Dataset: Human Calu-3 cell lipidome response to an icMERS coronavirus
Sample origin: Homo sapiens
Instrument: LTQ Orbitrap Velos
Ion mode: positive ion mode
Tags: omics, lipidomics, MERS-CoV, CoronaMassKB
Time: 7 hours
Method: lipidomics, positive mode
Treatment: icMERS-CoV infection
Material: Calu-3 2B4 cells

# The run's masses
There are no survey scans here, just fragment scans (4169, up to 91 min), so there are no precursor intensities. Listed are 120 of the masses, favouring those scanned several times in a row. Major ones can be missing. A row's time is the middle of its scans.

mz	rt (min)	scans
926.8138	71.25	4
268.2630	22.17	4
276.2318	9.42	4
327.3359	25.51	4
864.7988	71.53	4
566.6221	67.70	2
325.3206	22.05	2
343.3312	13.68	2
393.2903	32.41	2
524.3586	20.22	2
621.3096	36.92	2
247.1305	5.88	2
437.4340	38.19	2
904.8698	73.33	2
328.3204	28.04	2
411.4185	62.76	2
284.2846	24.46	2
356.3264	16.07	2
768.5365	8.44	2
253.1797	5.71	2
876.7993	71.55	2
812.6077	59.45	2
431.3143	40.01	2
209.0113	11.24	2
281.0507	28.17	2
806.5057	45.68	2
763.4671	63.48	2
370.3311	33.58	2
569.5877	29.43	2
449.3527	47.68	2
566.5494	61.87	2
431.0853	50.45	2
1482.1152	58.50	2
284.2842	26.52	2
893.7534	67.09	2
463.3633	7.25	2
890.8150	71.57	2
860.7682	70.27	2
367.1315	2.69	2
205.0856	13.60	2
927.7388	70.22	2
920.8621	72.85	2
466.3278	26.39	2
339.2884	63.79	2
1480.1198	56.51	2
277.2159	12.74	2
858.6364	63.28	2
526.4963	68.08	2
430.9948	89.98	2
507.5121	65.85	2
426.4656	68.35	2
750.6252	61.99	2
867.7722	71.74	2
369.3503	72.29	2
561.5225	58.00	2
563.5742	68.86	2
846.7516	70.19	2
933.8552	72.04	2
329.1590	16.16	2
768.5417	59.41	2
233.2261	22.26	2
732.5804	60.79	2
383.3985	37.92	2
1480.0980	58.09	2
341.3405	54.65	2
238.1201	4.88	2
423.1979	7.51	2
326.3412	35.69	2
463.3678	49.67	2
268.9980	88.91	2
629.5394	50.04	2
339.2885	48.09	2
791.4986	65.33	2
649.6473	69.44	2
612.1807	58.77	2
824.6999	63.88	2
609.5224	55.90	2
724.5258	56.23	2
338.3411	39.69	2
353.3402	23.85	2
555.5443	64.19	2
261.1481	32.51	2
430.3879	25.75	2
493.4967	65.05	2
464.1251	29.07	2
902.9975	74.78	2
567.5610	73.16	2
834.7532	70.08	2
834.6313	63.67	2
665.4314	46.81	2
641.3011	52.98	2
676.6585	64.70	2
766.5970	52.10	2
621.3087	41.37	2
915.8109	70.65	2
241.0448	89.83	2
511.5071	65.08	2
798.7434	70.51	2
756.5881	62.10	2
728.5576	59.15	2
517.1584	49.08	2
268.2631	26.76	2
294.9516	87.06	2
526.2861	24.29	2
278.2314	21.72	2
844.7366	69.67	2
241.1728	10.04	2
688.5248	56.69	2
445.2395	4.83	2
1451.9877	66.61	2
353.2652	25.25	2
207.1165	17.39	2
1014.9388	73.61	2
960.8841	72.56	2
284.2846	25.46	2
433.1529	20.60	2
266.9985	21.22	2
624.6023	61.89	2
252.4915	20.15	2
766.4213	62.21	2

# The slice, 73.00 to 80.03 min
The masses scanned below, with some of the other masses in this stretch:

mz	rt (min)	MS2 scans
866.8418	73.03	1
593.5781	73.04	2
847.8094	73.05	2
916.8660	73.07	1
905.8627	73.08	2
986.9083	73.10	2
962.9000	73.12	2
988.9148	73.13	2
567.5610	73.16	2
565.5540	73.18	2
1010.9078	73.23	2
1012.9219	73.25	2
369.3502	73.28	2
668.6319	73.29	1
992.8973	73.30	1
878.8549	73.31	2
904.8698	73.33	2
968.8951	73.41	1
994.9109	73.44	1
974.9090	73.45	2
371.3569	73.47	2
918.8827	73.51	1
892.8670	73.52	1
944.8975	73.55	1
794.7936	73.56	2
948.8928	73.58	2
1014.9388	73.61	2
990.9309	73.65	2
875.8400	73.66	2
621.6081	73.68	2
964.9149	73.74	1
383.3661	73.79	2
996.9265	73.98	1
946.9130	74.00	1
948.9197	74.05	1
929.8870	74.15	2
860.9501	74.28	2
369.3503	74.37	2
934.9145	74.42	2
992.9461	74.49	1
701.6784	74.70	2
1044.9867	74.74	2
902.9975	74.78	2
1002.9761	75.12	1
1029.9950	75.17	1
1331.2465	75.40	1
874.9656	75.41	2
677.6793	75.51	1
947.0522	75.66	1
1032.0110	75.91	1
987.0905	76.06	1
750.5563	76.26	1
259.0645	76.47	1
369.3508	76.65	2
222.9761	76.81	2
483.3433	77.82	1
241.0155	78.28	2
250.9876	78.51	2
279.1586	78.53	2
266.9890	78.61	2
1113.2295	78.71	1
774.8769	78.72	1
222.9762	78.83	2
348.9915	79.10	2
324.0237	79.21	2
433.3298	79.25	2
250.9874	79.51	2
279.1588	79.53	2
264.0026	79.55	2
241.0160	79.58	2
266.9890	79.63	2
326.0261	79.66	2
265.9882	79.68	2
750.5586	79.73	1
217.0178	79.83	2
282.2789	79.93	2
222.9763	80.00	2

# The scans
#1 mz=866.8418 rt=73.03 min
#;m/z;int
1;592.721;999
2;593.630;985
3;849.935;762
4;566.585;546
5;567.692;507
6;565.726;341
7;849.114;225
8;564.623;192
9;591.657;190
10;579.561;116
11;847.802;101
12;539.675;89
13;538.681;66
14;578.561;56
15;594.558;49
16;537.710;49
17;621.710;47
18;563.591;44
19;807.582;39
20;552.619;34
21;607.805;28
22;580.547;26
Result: Tentative composition C55H110NO5+. What was isolated is the M+2 isotope of that ion.

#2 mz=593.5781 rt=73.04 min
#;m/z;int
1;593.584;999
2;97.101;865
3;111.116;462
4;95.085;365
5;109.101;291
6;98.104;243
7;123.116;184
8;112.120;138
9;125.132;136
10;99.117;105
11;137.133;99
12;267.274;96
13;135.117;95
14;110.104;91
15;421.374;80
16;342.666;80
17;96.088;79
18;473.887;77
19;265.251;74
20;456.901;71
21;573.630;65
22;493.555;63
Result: Small ions: 123.116 C9H15+, 111.116 C8H15+, 109.101 C8H13+, 97.101 C7H13+, 95.085 C7H11+. Formula candidates: C41H73N2+, score 0.10. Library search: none.

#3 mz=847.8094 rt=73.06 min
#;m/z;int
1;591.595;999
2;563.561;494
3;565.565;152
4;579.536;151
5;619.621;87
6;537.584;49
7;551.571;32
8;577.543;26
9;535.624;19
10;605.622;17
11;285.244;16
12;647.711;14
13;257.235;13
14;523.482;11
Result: Tentative composition C55H107O5+. A better scan would help confirm this.

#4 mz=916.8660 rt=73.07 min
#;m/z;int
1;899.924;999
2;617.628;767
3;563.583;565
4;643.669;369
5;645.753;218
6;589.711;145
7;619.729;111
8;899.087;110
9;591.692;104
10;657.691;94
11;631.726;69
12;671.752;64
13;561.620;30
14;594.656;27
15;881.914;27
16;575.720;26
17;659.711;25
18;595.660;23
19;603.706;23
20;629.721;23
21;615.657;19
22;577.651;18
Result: Tentative composition C59H114NO5+. A better scan would help confirm this.

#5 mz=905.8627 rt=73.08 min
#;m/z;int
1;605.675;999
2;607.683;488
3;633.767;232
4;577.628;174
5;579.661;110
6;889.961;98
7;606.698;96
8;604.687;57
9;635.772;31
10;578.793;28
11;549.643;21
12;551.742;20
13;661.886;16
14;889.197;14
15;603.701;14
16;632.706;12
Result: Tentative composition C57H113N2O5+. A better scan would help confirm this.

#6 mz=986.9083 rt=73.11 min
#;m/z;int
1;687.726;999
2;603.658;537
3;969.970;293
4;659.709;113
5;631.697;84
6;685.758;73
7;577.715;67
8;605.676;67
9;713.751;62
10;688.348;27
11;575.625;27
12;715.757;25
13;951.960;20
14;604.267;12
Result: Fragment formulas: 713.751 C50H97O+, 685.758 C49H97+. Tentative composition C63H120NO6+. Confidence 0.74.

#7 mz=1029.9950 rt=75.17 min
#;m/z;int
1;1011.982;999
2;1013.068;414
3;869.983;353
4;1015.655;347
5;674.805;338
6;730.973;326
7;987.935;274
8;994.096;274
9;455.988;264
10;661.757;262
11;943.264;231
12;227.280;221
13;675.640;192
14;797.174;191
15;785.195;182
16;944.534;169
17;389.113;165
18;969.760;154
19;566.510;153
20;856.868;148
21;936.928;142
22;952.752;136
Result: Mass differences fit H2O to 1011.982. Tentative composition C67H130NO5+. What was isolated is the M+1 isotope of that ion.

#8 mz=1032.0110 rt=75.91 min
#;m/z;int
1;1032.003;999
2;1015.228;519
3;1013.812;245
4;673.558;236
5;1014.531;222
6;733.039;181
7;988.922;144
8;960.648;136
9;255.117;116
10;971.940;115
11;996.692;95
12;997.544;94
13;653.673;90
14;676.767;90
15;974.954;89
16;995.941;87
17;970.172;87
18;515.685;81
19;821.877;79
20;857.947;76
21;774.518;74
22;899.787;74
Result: Tentative composition C67H132NO5+. What was isolated is the M+1 isotope of that ion.

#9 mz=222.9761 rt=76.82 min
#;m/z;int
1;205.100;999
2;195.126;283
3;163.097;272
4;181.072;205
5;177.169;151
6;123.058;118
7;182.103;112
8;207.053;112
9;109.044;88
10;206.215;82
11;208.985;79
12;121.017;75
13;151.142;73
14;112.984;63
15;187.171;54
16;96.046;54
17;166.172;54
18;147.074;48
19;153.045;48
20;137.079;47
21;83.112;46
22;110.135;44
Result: Likely inorganic or metal-containing ion. A better scan would help confirm this. Confidence 0.78.

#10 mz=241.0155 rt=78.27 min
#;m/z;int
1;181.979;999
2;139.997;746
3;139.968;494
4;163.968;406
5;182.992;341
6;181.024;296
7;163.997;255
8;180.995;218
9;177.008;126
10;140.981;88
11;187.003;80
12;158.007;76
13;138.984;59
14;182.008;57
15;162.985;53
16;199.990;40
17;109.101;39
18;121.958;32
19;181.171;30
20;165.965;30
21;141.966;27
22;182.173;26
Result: Reads as calcium adduct ion (CaC4H13N2O5S+). Confidence 0.69.

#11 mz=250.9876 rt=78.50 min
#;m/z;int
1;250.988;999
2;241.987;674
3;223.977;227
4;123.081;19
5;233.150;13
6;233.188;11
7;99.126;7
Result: Likely inorganic or metal-containing ion. Confidence 0.80.

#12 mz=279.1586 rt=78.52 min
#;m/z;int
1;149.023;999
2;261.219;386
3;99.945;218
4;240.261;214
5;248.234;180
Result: Ion C16H23O4+, likely [M+H]+ of C16H22O4; structure open. Confidence 0.77. Class: Benzene and substituted derivatives.
Structure candidates for C16H22O4 [M+H]+, most likely first: Octyl hydrogen phthalate, CCCCCCCCOC(=O)c1ccccc1C(=O)O (0.26); Dibutyl phthalate, CCCCOC(=O)c1ccccc1C(=O)OCCCC (0.04); Diisobutyl phthalate, CC(C)COC(=O)c1ccccc1C(=O)OCC(C)C (0.04); none of these (0.66)

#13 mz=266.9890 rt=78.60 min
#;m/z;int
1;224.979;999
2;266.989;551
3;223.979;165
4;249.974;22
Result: Likely inorganic or metal-containing ion. Confidence 0.80.

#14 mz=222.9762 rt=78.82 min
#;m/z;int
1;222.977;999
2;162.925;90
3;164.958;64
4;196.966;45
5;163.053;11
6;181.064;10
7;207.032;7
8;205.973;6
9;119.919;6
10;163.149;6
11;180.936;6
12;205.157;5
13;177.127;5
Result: Likely inorganic or metal-containing ion. Confidence 0.80.

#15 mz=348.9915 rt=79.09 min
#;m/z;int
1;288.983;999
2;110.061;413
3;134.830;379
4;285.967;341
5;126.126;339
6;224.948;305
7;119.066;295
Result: Likely inorganic or metal-containing ion. Confidence 0.65.

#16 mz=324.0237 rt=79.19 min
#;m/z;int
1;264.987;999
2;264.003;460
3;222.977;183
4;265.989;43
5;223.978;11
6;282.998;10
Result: Mass differences fit C2H4O2 to 264.003. Formula candidates: C8H16KNO8P+, score 0.36. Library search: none.

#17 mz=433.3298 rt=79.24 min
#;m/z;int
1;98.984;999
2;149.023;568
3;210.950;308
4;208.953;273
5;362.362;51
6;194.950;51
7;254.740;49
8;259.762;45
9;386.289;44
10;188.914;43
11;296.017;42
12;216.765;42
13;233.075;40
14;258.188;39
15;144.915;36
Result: Tentative composition C27H45O4+. A better scan would help confirm this. Much of the strong signal is not assigned to this ion.

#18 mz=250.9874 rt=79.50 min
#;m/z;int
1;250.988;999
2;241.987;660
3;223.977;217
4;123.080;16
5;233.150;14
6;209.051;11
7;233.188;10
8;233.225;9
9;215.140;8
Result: Likely inorganic or metal-containing ion. Confidence 0.80.

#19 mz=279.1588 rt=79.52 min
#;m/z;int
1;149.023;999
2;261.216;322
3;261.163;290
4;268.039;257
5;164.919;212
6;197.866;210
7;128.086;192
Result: Ion C16H23O4+, likely [M+H]+ of C16H22O4; structure open.

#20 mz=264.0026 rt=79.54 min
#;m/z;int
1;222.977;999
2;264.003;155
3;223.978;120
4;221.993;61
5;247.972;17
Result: Likely inorganic or metal-containing ion. Confidence 0.80.

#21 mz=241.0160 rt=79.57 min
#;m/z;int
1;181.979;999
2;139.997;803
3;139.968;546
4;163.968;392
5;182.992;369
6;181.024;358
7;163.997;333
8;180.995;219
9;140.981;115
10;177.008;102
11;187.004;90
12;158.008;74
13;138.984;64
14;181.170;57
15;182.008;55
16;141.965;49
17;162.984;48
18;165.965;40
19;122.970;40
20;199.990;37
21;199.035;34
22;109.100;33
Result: Reads as calcium adduct ion (CaC4H13N2O5S+). Confidence 0.69.

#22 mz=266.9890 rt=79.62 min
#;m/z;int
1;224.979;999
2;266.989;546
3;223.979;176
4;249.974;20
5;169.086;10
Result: Likely inorganic or metal-containing ion. Confidence 0.80.

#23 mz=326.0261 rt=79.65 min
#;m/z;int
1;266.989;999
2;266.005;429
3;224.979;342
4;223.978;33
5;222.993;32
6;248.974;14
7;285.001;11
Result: Mass differences fit C2H4O2 to 266.005. Formula candidates: C12H12N3O4S2+, score 0.43; C14H7F3NO5+, score 0.35. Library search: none.

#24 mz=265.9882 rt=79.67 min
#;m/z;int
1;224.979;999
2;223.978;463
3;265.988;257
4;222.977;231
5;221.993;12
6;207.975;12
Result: Likely inorganic or metal-containing ion. Confidence 0.80.

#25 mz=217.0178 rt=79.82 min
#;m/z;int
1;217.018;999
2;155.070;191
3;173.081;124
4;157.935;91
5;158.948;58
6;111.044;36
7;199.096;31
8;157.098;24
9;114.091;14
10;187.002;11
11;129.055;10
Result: Small ions: 129.055 C6H9O3+, 111.044 C6H7O2+. No formula scored well. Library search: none.

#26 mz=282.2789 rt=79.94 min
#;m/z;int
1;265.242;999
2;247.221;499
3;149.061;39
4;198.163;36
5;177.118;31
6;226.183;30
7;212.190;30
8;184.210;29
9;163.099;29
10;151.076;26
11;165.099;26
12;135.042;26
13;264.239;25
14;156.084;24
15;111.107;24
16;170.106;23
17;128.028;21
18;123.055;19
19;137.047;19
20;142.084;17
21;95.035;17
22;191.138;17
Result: Tentative composition C18H36NO+. A better scan would help confirm this.

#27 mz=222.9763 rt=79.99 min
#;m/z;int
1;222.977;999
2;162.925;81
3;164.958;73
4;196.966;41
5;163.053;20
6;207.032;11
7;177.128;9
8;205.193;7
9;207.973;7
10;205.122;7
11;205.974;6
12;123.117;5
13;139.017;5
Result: Likely inorganic or metal-containing ion. Confidence 0.80.

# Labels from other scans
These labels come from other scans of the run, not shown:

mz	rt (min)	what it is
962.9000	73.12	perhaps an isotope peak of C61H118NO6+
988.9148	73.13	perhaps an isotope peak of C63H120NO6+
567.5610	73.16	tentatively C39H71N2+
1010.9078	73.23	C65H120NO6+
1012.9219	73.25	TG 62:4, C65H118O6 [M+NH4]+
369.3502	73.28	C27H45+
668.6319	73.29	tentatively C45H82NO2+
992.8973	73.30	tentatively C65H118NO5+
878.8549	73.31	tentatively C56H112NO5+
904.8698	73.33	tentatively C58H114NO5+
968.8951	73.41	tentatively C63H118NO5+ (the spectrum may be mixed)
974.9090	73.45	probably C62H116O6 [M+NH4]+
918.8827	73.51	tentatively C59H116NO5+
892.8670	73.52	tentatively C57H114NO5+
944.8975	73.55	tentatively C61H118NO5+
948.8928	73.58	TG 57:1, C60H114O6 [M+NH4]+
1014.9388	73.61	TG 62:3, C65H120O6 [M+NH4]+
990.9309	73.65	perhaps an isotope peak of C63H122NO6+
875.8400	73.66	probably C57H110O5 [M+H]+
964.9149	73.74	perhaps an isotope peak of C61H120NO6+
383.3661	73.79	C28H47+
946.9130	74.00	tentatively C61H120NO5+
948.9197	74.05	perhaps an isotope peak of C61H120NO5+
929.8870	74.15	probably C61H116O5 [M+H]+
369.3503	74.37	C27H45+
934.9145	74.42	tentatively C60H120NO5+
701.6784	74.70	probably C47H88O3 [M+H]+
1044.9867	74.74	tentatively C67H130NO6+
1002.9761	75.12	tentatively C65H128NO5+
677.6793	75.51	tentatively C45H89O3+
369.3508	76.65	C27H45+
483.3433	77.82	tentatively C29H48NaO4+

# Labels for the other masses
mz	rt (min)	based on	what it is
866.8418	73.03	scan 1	perhaps an isotope peak of C55H110NO5+
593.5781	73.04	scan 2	no label
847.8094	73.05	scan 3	tentatively C55H107O5+
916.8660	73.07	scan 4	tentatively C59H114NO5+
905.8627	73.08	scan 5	tentatively C57H113N2O5+
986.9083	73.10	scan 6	tentatively C63H120NO6+
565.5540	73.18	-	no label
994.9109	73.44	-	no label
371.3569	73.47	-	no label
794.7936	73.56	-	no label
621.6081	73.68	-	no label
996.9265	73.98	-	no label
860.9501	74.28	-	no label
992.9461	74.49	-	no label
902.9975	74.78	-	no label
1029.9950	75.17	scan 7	perhaps an isotope peak of C67H130NO5+
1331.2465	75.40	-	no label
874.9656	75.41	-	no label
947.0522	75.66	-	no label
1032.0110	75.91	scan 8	perhaps an isotope peak of C67H132NO5+
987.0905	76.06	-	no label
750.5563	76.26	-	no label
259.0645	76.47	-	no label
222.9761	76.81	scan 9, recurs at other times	probably an inorganic or metal-containing ion (perhaps background, or a peak's tail)
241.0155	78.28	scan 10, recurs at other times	probably a calcium adduct ion (perhaps background, or a peak's tail)
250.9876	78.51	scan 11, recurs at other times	probably an inorganic or metal-containing ion (perhaps background, or a peak's tail)
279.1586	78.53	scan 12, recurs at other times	probably C16H22O4 [M+H]+ (perhaps background, or a peak's tail)
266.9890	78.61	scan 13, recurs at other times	probably an inorganic or metal-containing ion (perhaps background, or a peak's tail)
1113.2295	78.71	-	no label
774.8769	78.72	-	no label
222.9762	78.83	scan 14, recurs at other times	probably an inorganic or metal-containing ion (perhaps background, or a peak's tail)
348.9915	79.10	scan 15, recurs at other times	probably an inorganic or metal-containing ion (perhaps background, or a peak's tail)
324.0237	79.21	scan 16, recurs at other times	no label (perhaps background, or a peak's tail)
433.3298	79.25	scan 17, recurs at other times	tentatively C27H45O4+ (the spectrum may be mixed) (perhaps background, or a peak's tail)
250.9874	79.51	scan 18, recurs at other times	probably an inorganic or metal-containing ion (perhaps background, or a peak's tail)
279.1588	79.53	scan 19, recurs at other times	probably C16H22O4 [M+H]+ (perhaps background, or a peak's tail)
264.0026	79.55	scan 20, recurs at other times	probably an inorganic or metal-containing ion (perhaps background, or a peak's tail)
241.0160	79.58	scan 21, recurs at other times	probably a calcium adduct ion (perhaps background, or a peak's tail)
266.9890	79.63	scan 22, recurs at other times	probably an inorganic or metal-containing ion (perhaps background, or a peak's tail)
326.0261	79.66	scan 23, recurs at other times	no label (perhaps background, or a peak's tail)
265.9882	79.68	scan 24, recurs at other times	probably an inorganic or metal-containing ion (perhaps background, or a peak's tail)
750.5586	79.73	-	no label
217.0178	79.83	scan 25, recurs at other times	no label (perhaps background, or a peak's tail)
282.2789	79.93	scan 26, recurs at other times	tentatively C18H36NO+ (perhaps background, or a peak's tail)
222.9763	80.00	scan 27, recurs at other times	probably an inorganic or metal-containing ion (perhaps background, or a peak's tail)